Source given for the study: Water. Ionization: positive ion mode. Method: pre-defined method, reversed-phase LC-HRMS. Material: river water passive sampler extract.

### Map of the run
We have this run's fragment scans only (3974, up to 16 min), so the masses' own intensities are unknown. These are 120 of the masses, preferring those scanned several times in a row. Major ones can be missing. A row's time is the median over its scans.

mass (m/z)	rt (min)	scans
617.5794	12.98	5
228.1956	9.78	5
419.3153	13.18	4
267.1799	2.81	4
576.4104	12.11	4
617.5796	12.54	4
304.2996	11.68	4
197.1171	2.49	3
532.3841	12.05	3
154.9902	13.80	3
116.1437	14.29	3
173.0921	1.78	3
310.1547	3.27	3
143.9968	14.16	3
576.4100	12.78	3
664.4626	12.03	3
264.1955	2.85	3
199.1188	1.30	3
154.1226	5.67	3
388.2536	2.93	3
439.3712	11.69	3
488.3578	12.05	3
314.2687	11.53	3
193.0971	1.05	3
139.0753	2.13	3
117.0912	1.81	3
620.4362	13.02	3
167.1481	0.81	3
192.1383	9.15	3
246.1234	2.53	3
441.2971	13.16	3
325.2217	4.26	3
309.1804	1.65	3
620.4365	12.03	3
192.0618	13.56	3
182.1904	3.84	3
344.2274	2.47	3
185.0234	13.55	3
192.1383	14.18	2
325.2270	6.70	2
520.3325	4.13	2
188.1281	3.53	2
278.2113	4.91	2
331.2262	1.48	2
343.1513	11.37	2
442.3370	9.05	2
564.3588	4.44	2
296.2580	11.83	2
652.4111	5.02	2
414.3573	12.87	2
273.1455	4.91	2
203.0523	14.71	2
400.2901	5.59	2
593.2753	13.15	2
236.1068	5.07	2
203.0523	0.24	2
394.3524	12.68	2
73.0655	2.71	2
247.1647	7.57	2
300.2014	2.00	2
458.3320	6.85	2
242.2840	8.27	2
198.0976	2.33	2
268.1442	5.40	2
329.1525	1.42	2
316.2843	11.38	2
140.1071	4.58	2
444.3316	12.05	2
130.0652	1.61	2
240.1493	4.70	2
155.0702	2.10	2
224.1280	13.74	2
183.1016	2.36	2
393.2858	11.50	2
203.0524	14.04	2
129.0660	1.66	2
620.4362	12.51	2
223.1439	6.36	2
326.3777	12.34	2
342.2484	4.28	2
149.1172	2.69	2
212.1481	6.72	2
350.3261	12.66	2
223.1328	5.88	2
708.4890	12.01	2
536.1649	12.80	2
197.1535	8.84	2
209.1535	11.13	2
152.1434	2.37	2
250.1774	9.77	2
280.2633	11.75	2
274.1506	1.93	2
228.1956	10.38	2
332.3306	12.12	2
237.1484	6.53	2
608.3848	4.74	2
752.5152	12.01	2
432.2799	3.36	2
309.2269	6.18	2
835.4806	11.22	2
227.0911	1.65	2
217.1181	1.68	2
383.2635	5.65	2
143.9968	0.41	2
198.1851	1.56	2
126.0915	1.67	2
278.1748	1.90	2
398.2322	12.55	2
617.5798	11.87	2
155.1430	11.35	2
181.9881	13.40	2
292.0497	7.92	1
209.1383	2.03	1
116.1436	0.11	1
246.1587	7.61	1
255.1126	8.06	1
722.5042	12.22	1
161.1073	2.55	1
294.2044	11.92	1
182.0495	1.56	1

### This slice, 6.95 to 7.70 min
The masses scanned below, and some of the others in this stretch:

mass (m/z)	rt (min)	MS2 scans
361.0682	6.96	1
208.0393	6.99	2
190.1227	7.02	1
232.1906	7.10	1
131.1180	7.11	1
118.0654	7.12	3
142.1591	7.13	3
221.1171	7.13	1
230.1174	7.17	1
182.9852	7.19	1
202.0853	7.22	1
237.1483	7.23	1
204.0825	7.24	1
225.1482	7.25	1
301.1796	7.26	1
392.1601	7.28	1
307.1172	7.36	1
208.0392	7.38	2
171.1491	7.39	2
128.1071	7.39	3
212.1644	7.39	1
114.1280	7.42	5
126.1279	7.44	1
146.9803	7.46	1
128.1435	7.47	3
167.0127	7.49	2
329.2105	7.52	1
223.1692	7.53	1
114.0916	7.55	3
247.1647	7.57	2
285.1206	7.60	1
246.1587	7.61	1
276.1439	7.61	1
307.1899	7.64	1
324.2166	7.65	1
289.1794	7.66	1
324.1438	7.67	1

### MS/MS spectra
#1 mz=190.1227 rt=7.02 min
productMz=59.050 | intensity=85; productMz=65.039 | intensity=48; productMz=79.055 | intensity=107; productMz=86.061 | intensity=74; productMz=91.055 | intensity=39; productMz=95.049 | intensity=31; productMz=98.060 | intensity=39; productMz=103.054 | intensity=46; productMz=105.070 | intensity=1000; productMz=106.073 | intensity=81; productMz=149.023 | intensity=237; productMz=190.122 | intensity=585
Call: Composition C12H16NO+; not identified further. Estimated probability 0.99.
Peak assignments: 59.050: C3H7O+; 65.039: C5H5+; 79.055: C6H7+; 86.061: C4H8NO+; 103.054: C8H7+ loss of C4H9NO; 105.070: C8H9+ loss of C4H7NO; 190.122: C12H16NO+ precursor

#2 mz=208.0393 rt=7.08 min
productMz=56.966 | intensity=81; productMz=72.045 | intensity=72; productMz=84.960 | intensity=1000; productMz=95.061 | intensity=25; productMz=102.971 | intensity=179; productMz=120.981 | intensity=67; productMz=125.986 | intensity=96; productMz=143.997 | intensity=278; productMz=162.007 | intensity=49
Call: Reads as inorganic or metal-containing ion. Estimated probability 0.80.

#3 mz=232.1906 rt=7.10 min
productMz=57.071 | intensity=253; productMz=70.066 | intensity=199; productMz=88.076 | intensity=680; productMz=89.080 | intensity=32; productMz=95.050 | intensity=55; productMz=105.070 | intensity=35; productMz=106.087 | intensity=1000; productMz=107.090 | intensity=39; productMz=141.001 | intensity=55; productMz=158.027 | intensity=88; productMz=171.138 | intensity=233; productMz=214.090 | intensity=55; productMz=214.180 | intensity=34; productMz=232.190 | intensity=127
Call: Likely N,N-bis(2-hydroxyethyl)octanamide, CCCCCCCC(=O)N(CCO)CCO (C12H25NO3, [M+H]+). Estimated probability 0.76. Likely class: Fatty Acyls.
Peak assignments: 57.071: C4H9+ (piece *CCCC); 70.066: C4H8N+; 88.076: C4H10NO+; 95.050: C6H7O+; 106.087: C4H12NO2+ (piece *N(CCO)CCO); 171.138: C10H19O2+ loss of C2H7NO; 232.190: C12H26NO3+ precursor
Ranked candidates for C12H25NO3 [M+H]+: N,N-bis(2-hydroxyethyl)octanamide, CCCCCCCC(=O)N(CCO)CCO, p=76%; none of these, p=24%

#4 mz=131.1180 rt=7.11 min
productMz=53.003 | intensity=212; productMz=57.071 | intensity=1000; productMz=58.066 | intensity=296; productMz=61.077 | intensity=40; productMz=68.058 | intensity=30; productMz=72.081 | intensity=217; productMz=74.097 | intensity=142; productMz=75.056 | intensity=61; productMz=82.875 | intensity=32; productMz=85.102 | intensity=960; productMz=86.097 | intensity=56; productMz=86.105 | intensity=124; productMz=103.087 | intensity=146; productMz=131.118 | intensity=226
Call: C6H15N2O+; most likely C6H14N2O as [M+H]+. No structure assigned. Estimated probability 0.93.
Peak assignments: 53.003: C3HO+; 57.071: C4H9+ loss of C2H6N2O; 58.066: C3H8N+ loss of C3H7NO; 61.077: C2H9N2+ loss of C4H6O; 72.081: C4H10N+ loss of C2H5NO; 74.097: C4H12N+ loss of C2H3NO; 75.056: C2H7N2O+ loss of C4H8; 86.097: C5H12N+ loss of CH3NO; 103.087: C4H11N2O+ loss of C2H4; 131.118: C6H15N2O+ precursor
Ranked candidates for C6H14N2O [M+H]+: N-butyl-N-ethylnitrous amide, CCCCN(CC)N=O, p=31%; none of these, p=69%

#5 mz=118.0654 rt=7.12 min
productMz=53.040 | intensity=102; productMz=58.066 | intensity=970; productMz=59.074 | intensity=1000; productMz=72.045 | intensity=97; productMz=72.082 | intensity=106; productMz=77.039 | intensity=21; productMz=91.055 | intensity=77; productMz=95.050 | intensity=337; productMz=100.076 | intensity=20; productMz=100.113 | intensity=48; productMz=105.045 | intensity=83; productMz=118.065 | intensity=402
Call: Composition C8H8N+; not identified further.

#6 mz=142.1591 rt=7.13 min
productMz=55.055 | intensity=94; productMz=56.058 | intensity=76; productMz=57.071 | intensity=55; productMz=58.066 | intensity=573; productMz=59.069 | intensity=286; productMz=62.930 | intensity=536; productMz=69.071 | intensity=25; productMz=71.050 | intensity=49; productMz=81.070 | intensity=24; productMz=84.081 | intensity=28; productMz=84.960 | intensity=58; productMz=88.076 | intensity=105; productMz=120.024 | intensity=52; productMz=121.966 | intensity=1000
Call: Composition C9H20N+; not identified further. This scan alone may not settle the call. Much of the strong signal is not assigned to this ion.

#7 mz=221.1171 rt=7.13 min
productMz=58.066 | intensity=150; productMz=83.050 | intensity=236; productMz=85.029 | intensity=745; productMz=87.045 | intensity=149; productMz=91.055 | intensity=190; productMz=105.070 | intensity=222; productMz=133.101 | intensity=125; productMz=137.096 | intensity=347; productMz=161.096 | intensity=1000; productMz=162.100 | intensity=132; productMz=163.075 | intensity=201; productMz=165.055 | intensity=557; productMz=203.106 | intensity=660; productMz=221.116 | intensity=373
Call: C13H17O3+; most likely C13H16O3 as [M+H]+. No structure assigned. Estimated probability 0.83.
Peak assignments: 83.050: C5H7O+; 85.029: C4H5O2+; 87.045: C4H7O2+; 91.055: C7H7+; 105.070: C8H9+; 133.101: C10H13+ loss of C3H4O3; 137.096: C9H13O+ loss of C4H4O2; 161.096: C11H13O+ loss of C2H4O2; 163.075: C10H11O2+ loss of C3H6O; 165.055: C9H9O3+ loss of C4H8; 221.116: C13H17O3+ precursor

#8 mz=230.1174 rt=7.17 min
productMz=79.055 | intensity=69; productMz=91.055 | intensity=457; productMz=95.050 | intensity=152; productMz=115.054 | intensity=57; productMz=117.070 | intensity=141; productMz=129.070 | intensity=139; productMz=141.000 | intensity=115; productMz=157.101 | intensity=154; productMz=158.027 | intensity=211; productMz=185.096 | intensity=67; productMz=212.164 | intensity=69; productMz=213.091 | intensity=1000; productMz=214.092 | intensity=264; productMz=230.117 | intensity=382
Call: Composition C14H16NO2+; not identified further. Estimated probability 0.99.
Peak assignments: 79.055: C6H7+; 91.055: C7H7+; 95.050: C6H7O+; 115.054: C9H7+; 117.070: C9H9+; 129.070: C10H9+; 157.101: C12H13+ loss of C2H3NO2; 185.096: C13H13O+ loss of CH3NO; 213.091: C14H13O2+ loss of NH3; 230.117: C14H16NO2+ precursor

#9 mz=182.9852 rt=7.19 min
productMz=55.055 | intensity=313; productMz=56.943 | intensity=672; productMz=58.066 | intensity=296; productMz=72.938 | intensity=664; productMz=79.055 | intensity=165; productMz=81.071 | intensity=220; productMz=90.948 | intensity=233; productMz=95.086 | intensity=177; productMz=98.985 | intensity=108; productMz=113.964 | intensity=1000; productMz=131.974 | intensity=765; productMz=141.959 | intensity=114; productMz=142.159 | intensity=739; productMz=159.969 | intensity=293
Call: Unknown.

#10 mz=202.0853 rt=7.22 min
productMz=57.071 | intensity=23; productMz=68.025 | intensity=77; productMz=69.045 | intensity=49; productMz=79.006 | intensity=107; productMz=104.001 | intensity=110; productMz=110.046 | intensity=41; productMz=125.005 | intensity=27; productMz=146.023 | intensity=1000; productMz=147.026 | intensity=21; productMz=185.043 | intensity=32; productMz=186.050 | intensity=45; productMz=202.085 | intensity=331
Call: Composition C7H13ClN5+; not identified further. Estimated probability 1.00. Likely class: Triazines.
Peak assignments: 69.045: C3H5N2+; 202.085: C7H13ClN5+ precursor

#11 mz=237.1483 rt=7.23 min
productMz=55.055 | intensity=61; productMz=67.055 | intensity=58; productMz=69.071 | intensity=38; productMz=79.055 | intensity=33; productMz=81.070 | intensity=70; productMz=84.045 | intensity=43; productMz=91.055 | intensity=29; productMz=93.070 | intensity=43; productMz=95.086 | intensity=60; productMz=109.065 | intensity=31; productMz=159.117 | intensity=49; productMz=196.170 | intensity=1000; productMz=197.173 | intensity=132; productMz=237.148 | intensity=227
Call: C14H21O3+; most likely C14H20O3 as [M+H]+. No structure assigned. Much of the strong signal is not assigned to this ion.

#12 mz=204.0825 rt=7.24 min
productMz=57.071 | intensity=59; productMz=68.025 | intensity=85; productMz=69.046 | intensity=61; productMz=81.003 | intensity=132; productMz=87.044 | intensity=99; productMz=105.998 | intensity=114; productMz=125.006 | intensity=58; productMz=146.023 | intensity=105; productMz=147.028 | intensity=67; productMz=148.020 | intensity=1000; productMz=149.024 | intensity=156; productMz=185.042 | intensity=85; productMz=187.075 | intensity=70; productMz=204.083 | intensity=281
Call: Ion formula probably C7H13ClN5+. What was isolated is the M+2 isotope of that ion.

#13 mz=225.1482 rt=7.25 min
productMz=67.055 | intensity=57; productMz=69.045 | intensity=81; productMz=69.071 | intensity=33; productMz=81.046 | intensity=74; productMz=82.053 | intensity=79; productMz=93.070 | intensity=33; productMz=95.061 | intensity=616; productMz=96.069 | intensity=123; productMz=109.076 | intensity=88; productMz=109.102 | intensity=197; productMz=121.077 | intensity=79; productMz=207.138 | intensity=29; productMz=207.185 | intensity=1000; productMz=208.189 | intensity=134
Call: Ion formula probably C13H21O3+. This spectrum alone may not be enough to confirm it. Much of the strong signal is not assigned to this ion.

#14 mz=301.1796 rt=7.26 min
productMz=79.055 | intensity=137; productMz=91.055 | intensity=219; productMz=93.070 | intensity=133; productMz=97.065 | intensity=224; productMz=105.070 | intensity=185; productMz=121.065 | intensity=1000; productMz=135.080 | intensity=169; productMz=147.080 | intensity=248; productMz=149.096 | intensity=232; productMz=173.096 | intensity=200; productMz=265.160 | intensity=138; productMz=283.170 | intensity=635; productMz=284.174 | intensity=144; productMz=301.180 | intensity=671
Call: C19H25O3+; most likely C19H24O3 as [M+H]+. No structure assigned. Estimated probability 0.95. Likely class: Steroids and steroid derivatives.
Peak assignments: 79.055: C6H7+; 91.055: C7H7+; 93.070: C7H9+; 97.065: C6H9O+; 105.070: C8H9+; 121.065: C8H9O+; 135.080: C9H11O+; 147.080: C10H11O+; 149.096: C10H13O+; 173.096: C12H13O+; 283.170: C19H23O2+ loss of H2O; 301.180: C19H25O3+ precursor
Ranked candidates for C19H24O3 [M+H]+: CC12C=CC(=O)C=C1CCC1C2C(O)CC2(C)C(=O)CCC12, p=14%; CC12C=CC(=O)CC1=CC(O)C1C2CCC2(C)C(=O)CCC12, p=4%; CC12C=CC(=O)C=C1CCC1C2CC(O)C2(C)C(=O)CCC12, p=3%; 14-Hydroxyandrosta-1,4-diene-3,17-dione, CC12C=CC(=O)C=C1CCC1C2CCC2(C)C(=O)CCC12O, p=3%; none of these, p=76%

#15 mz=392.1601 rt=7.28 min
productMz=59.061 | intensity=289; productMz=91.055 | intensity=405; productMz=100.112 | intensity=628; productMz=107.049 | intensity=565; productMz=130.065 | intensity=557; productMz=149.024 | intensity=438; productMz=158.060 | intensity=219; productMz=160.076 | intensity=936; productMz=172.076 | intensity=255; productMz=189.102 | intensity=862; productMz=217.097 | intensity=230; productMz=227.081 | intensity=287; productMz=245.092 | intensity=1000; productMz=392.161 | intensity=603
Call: Ion formula probably C22H22N3O4+. Estimated probability 0.51.
Peak assignments: 59.061: C2H7N2+; 91.055: C7H7+; 100.112: C6H14N+; 107.049: C7H7O+; 130.065: C9H8N+; 149.024: C8H5O3+; 158.060: C10H8NO+; 160.076: C10H10NO+; 172.076: C11H10NO+; 189.102: C11H13N2O+; 217.097: C12H13N2O2+; 227.081: C13H11N2O2+; 245.092: C13H13N2O3+; 392.161: C22H22N3O4+ precursor
Ranked candidates for C22H21N3O4 [M+H]+: N#CCCOc1ccc(C2OC(c3c[nH]c4ccccc34)C(=O)NC2CO)cc1, p=21%; N#CCCOc1ccc(C(O)C2COC(c3c[nH]c4ccccc34)C(=O)N2)cc1, p=5%; none of these, p=74%

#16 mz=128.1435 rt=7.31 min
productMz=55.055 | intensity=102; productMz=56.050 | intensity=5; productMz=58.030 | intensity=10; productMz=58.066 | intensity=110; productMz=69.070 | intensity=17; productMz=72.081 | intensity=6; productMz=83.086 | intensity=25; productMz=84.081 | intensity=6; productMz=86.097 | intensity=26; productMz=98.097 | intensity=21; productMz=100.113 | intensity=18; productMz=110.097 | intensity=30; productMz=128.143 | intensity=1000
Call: C8H18N+; most likely C8H17N as [M+H]+. No structure assigned. Estimated probability 0.85.
Peak assignments: 55.055: C4H7+ loss of C4H11N; 56.050: C3H6N+ loss of C5H12; 58.066: C3H8N+ loss of C5H10; 69.070: C5H9+ loss of C3H9N; 72.081: C4H10N+ loss of C4H8; 83.086: C6H11+ loss of C2H7N; 84.081: C5H10N+ loss of C3H8; 86.097: C5H12N+ loss of C3H6; 98.097: C6H12N+ loss of C2H6; 100.113: C6H14N+ loss of C2H4; 128.143: C8H18N+ precursor
Ranked candidates for C8H17N [M+H]+: N-ethylhex-2-en-1-amine, CCCC=CCNCC, p=21%; N-Ethyl-hexahydro-1H-azepine, CCN1CCCCCC1, p=5%; N-Ethylcyclohexylamine, CCNC1CCCCC1, p=3%; none of these, p=71%

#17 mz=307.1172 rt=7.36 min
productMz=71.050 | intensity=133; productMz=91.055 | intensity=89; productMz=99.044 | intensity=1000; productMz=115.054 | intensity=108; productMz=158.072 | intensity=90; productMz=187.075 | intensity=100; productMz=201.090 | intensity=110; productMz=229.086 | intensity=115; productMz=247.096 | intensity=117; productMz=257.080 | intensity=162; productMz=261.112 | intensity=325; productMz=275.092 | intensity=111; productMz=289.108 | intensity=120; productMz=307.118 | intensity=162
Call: Composition C16H19O6+; not identified further. Estimated probability 0.99.
Peak assignments: 71.050: C4H7O+; 91.055: C7H7+; 99.044: C5H7O2+; 115.054: C9H7+; 187.075: C12H11O2+; 229.086: C14H13O3+ loss of C2H6O3; 247.096: C14H15O4+ loss of C2H4O2; 261.112: C15H17O4+ loss of CH2O2; 275.092: C15H15O5+ loss of CH4O; 289.108: C16H17O5+ loss of H2O; 307.118: C16H19O6+ precursor

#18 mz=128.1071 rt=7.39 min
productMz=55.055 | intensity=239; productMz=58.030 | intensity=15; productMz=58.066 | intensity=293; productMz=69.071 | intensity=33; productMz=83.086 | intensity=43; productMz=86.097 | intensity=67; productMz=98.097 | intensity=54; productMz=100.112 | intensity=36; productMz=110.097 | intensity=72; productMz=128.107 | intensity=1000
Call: C7H14NO+; most likely C7H13NO as [M+H]+. No structure assigned. Estimated probability 0.88.
Peak assignments: 55.055: C4H7+ loss of C3H7NO; 58.030: C2H4NO+ loss of C5H10; 58.066: C3H8N+ loss of C4H6O; 69.071: C5H9+ loss of C2H5NO; 83.086: C6H11+ loss of CH3NO; 86.097: C5H12N+ loss of C2H2O; 98.097: C6H12N+ loss of CH2O; 100.112: C6H14N+ loss of CO; 110.097: C7H12N+ loss of H2O; 128.107: C7H14NO+ precursor
Ranked candidates for C7H13NO [M+H]+: azepane-1-carbaldehyde, O=CN1CCCCCC1, p=7%; azocan-2-one, O=C1CCCCCCN1, p=3%; none of these, p=90%

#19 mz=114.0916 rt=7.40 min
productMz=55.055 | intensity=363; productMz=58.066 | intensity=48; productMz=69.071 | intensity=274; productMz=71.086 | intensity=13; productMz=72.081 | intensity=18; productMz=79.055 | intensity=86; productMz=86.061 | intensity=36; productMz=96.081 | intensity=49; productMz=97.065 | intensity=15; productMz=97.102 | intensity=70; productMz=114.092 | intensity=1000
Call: Likely Caprolactam, OC1=NCCCCC1 (C6H11NO, [M+H]+). Estimated probability 0.79.
Peak assignments: 55.055: C4H7+ loss of C2H5NO; 58.066: C3H8N+ loss of C3H4O; 69.071: C5H9+ loss of CH3NO; 72.081: C4H10N+ loss of C2H2O; 79.055: C6H7+ loss of H2O + NH3; 86.061: C4H8NO+ loss of C2H4; 96.081: C6H10N+ loss of H2O; 97.065: C6H9O+ loss of NH3; 114.092: C6H12NO+ precursor
Ranked candidates for C6H11NO [M+H]+: Caprolactam, OC1=NCCCCC1, p=79%; none of these, p=21%

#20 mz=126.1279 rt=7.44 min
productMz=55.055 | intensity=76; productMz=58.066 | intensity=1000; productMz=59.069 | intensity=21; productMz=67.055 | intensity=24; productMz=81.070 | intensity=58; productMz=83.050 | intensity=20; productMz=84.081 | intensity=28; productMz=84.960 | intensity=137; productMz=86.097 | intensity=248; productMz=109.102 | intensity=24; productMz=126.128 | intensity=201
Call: Ion formula probably C8H16N+. Estimated probability 0.68.
Peak assignments: 55.055: C4H7+ loss of C4H9N; 58.066: C3H8N+ loss of C5H8; 81.070: C6H9+ loss of C2H7N; 86.097: C5H12N+ loss of C3H4; 126.128: C8H16N+ precursor

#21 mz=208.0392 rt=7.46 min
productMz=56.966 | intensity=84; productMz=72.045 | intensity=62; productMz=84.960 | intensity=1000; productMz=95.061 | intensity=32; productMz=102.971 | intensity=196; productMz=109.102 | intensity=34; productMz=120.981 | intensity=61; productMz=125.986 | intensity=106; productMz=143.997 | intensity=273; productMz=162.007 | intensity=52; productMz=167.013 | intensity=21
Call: Reads as inorganic or metal-containing ion. Estimated probability 0.80.

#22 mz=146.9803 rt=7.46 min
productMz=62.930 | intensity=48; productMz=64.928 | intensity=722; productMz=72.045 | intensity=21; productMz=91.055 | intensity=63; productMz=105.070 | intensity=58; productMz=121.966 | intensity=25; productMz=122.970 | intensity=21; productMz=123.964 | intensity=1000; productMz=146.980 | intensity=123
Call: Reads as inorganic or metal-containing ion. Estimated probability 0.80.

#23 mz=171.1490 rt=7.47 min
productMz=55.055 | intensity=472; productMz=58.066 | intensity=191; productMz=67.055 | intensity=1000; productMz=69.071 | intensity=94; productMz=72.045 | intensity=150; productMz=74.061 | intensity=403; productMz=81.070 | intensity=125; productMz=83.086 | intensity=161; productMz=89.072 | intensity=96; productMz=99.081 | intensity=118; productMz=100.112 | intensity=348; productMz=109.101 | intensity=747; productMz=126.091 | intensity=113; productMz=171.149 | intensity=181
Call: C9H19N2O+; most likely C9H18N2O as [M+H]+. No structure assigned. Estimated probability 0.76.
Peak assignments: 55.055: C4H7+; 58.066: C3H8N+; 67.055: C5H7+; 69.071: C5H9+; 72.045: C3H6NO+ loss of C6H13N; 74.061: C3H8NO+ loss of C6H11N; 81.070: C6H9+ loss of C3H10N2O; 83.086: C6H11+ loss of C3H8N2O; 89.072: C3H9N2O+ loss of C6H10; 99.081: C6H11O+ loss of C3H8N2; 100.112: C6H14N+ loss of C3H5NO; 109.101: C8H13+ loss of CH6N2O; 126.091: C7H12NO+ loss of C2H7N; 171.149: C9H19N2O+ precursor

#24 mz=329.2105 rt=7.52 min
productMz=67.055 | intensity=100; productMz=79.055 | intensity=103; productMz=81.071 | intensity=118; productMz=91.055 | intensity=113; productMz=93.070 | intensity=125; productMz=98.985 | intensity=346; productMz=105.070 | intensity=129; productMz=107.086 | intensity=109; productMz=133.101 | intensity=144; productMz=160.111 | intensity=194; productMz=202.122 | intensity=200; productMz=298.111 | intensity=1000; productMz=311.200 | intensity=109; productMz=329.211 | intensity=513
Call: Ion formula probably C21H29O3+. Much of the strong signal is not assigned to this ion.

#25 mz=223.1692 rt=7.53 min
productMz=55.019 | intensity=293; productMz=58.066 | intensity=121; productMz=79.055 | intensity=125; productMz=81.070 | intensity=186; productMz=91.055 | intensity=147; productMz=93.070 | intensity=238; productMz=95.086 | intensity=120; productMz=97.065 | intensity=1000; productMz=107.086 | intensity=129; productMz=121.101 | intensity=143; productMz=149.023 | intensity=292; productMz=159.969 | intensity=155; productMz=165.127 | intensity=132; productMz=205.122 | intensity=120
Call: C14H23O2+; most likely C14H22O2 as [M+H]+. No structure assigned. Estimated probability 0.96.
Peak assignments: 55.019: C3H3O+; 79.055: C6H7+; 81.070: C6H9+; 91.055: C7H7+; 93.070: C7H9+; 95.086: C7H11+; 97.065: C6H9O+; 107.086: C8H11+; 121.101: C9H13+; 165.127: C11H17O+ loss of C3H6O

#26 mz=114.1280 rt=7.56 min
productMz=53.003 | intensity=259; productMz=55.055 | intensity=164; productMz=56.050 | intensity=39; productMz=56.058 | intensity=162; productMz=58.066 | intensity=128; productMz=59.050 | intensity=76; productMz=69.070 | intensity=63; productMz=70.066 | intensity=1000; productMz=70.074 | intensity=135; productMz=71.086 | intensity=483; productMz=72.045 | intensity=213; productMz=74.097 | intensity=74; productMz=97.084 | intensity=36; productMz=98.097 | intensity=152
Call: Ion formula probably C7H16N+. Estimated probability 0.67.
Peak assignments: 55.055: C4H7+ loss of C3H9N; 58.066: C3H8N+ loss of C4H8; 69.070: C5H9+ loss of C2H7N; 70.066: C4H8N+ loss of C3H8; 71.086: C5H11+ loss of C2H5N; 74.097: C4H12N+ loss of C3H4; 98.097: C6H12N+ loss of CH4

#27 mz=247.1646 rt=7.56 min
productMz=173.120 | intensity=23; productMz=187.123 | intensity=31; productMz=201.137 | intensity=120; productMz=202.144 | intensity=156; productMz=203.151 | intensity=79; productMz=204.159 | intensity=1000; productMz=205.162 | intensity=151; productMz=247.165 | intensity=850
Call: Mass differences fit HNCO to 204.159, CH3NO to 202.144.

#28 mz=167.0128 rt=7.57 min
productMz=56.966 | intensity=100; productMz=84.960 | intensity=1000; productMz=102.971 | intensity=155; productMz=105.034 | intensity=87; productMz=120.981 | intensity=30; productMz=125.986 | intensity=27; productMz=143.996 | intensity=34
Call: Reads as inorganic or metal-containing ion. Estimated probability 0.80.

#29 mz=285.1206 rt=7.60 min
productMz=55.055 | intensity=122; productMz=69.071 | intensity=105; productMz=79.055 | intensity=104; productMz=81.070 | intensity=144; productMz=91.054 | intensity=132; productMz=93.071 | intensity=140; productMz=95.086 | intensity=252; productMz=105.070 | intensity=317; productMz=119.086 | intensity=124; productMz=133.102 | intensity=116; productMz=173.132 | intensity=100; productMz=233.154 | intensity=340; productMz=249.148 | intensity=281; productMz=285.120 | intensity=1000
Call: Low-mass fragments fit 133.102 C10H13+, 119.086 C9H11+, 105.070 C8H9+, 95.086 C7H11+, 93.071 C7H9+, 91.054 C7H7+, 81.070 C6H9+.

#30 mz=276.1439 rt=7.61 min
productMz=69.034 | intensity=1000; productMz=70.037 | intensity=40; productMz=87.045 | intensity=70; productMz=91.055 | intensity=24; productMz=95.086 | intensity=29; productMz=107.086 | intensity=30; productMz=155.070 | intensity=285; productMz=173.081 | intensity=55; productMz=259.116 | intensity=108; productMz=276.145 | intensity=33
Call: C12H22NO6+; most likely C12H18O6 as [M+NH4]+. No structure assigned. Estimated probability 0.98.
Peak assignments: 69.034: C4H5O+; 87.045: C4H7O2+; 155.070: C8H11O3+; 173.081: C8H13O4+; 276.145: C12H22NO6+ precursor
Ranked candidates for C12H18O6 [M+NH4]+: 3,8,12-trimethyl-1,5,9-trioxacyclododecane-2,6,10-trione, CC1CC(=O)OCC(C)C(=O)OC(C)CC(=O)O1, p=10%; C=C(C)C(=O)OCC(O)C(O)COC(=O)C(=C)C, p=8%; 4,8,12-trimethyl-1,5,9-trioxacyclododecane-2,6,10-trione, CC1CC(=O)OC(C)CC(=O)OC(C)CC(=O)O1, p=8%; CC=CC(=O)OCC(O)C(O)COC(=O)C=CC, p=7%; 3-[3-[(Z)-but-2-enoyl]oxybutanoyloxy]butanoic acid, CC=CC(=O)OC(C)CC(=O)OC(C)CC(=O)O, p=5%; none of these, p=62%

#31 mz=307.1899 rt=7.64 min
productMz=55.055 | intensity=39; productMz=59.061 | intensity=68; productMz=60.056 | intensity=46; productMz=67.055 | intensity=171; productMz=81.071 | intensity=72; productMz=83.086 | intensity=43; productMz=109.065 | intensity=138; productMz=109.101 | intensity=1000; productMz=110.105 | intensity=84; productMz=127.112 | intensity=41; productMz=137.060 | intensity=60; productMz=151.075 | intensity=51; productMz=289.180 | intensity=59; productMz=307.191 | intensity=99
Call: Composition C18H27O4+; not identified further. Estimated probability 0.99.
Peak assignments: 67.055: C5H7+; 81.071: C6H9+; 83.086: C6H11+; 109.065: C7H9O+; 109.101: C8H13+; 127.112: C8H15O+; 137.060: C8H9O2+; 151.075: C9H11O2+; 289.180: C18H25O3+ loss of H2O; 307.191: C18H27O4+ precursor

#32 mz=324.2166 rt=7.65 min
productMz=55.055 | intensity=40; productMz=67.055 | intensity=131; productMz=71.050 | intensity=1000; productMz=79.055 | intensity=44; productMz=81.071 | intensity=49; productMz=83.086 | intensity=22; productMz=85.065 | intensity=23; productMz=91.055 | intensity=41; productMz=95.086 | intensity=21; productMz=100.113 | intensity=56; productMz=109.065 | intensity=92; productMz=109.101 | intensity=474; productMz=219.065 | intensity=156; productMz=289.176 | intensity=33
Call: C18H30NO4+; most likely C18H26O4 as [M+NH4]+. No structure assigned. Estimated probability 0.80.
Peak assignments: 55.055: C4H7+; 67.055: C5H7+; 71.050: C4H7O+; 79.055: C6H7+; 81.071: C6H9+; 91.055: C7H7+; 109.065: C7H9O+; 109.101: C8H13+

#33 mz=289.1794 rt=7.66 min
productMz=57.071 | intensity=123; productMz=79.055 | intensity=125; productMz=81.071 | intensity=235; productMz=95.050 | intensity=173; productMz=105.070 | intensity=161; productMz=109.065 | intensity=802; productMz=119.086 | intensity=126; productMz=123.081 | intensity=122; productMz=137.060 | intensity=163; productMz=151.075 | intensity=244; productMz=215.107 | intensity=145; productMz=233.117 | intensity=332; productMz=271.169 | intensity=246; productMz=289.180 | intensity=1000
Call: Composition C18H25O3+; not identified further. Estimated probability 1.00.
Peak assignments: 57.071: C4H9+; 79.055: C6H7+; 81.071: C6H9+; 95.050: C6H7O+; 105.070: C8H9+; 109.065: C7H9O+; 119.086: C9H11+; 123.081: C8H11O+; 137.060: C8H9O2+; 151.075: C9H11O2+; 215.107: C14H15O2+ loss of C4H10O; 233.117: C14H17O3+ loss of C4H8; 271.169: C18H23O2+ loss of H2O; 289.180: C18H25O3+ precursor

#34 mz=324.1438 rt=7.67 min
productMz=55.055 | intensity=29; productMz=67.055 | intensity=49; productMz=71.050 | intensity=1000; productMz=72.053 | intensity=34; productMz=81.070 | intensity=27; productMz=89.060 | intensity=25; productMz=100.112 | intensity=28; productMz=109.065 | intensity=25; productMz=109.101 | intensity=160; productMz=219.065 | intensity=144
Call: C16H22NO6+; most likely C16H18O6 as [M+NH4]+. No structure assigned. Estimated probability 0.84. Likely class: Benzene and substituted derivatives.
Peak assignments: 67.055: C5H7+; 71.050: C4H7O+; 109.101: C8H13+; 219.065: C12H11O4+

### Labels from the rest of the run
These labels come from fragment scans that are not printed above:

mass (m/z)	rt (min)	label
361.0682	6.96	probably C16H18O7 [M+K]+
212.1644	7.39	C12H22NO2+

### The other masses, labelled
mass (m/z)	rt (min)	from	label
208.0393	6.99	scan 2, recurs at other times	probably an inorganic or metal-containing ion (perhaps background, or a peak's tail)
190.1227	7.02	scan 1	C12H16NO+
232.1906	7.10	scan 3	likely N,N-bis(2-hydroxyethyl)octanamide, C12H25NO3 [M+H]+, usually a lab contaminant
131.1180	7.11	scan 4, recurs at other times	probably C6H14N2O [M+H]+ (perhaps background, or a peak's tail)
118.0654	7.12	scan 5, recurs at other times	probably C8H8N+ (perhaps background, or a peak's tail)
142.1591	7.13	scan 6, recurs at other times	probably C9H20N+ (the spectrum may be mixed) (perhaps background, or a peak's tail)
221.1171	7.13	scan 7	probably C13H16O3 [M+H]+
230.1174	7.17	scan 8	C14H16NO2+
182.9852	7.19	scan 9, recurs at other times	unlabelled (perhaps background, or a peak's tail)
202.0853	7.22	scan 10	C7H13ClN5+
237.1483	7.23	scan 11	probably C14H20O3 [M+H]+ (the spectrum may be mixed)
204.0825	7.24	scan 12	perhaps an isotope peak of C7H13ClN5+
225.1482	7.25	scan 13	tentatively C13H21O3+ (the spectrum may be mixed)
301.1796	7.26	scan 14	probably C19H24O3 [M+H]+
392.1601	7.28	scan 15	tentatively C22H22N3O4+
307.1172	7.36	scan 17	C16H19O6+
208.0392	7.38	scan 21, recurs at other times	probably an inorganic or metal-containing ion (perhaps background, or a peak's tail)
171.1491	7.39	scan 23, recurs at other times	probably C9H18N2O [M+H]+ (perhaps background, or a peak's tail)
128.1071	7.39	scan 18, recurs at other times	probably C7H13NO [M+H]+ (perhaps background, or a peak's tail)
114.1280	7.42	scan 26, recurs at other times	tentatively C7H16N+ (perhaps background, or a peak's tail)
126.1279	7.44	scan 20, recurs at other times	tentatively C8H16N+ (perhaps background, or a peak's tail)
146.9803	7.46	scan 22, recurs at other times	probably an inorganic or metal-containing ion (perhaps background, or a peak's tail)
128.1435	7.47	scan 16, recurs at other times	probably C8H17N [M+H]+ (perhaps background, or a peak's tail)
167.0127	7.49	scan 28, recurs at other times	probably an inorganic or metal-containing ion (perhaps background, or a peak's tail)
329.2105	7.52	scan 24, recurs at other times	tentatively C21H29O3+ (the spectrum may be mixed) (perhaps background, or a peak's tail)
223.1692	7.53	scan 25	probably C14H22O2 [M+H]+
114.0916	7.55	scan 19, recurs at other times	likely Caprolactam, C6H11NO [M+H]+, usually a lab contaminant (perhaps background, or a peak's tail)
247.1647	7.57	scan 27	unlabelled
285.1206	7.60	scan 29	unlabelled
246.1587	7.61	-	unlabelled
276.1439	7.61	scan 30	probably C12H18O6 [M+NH4]+
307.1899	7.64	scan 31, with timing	probably [M+H]+ of the molecule that gives 324.2166 (C18H26O4)
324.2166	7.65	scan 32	probably C18H26O4 [M+NH4]+
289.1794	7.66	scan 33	C18H25O3+
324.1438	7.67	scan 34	probably C16H18O6 [M+NH4]+

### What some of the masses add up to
- At 7.65 min, 2 masses probably come from one molecule, C18H26O4: 324.2166 [M+NH4]+ and 307.1899 [M+H]+.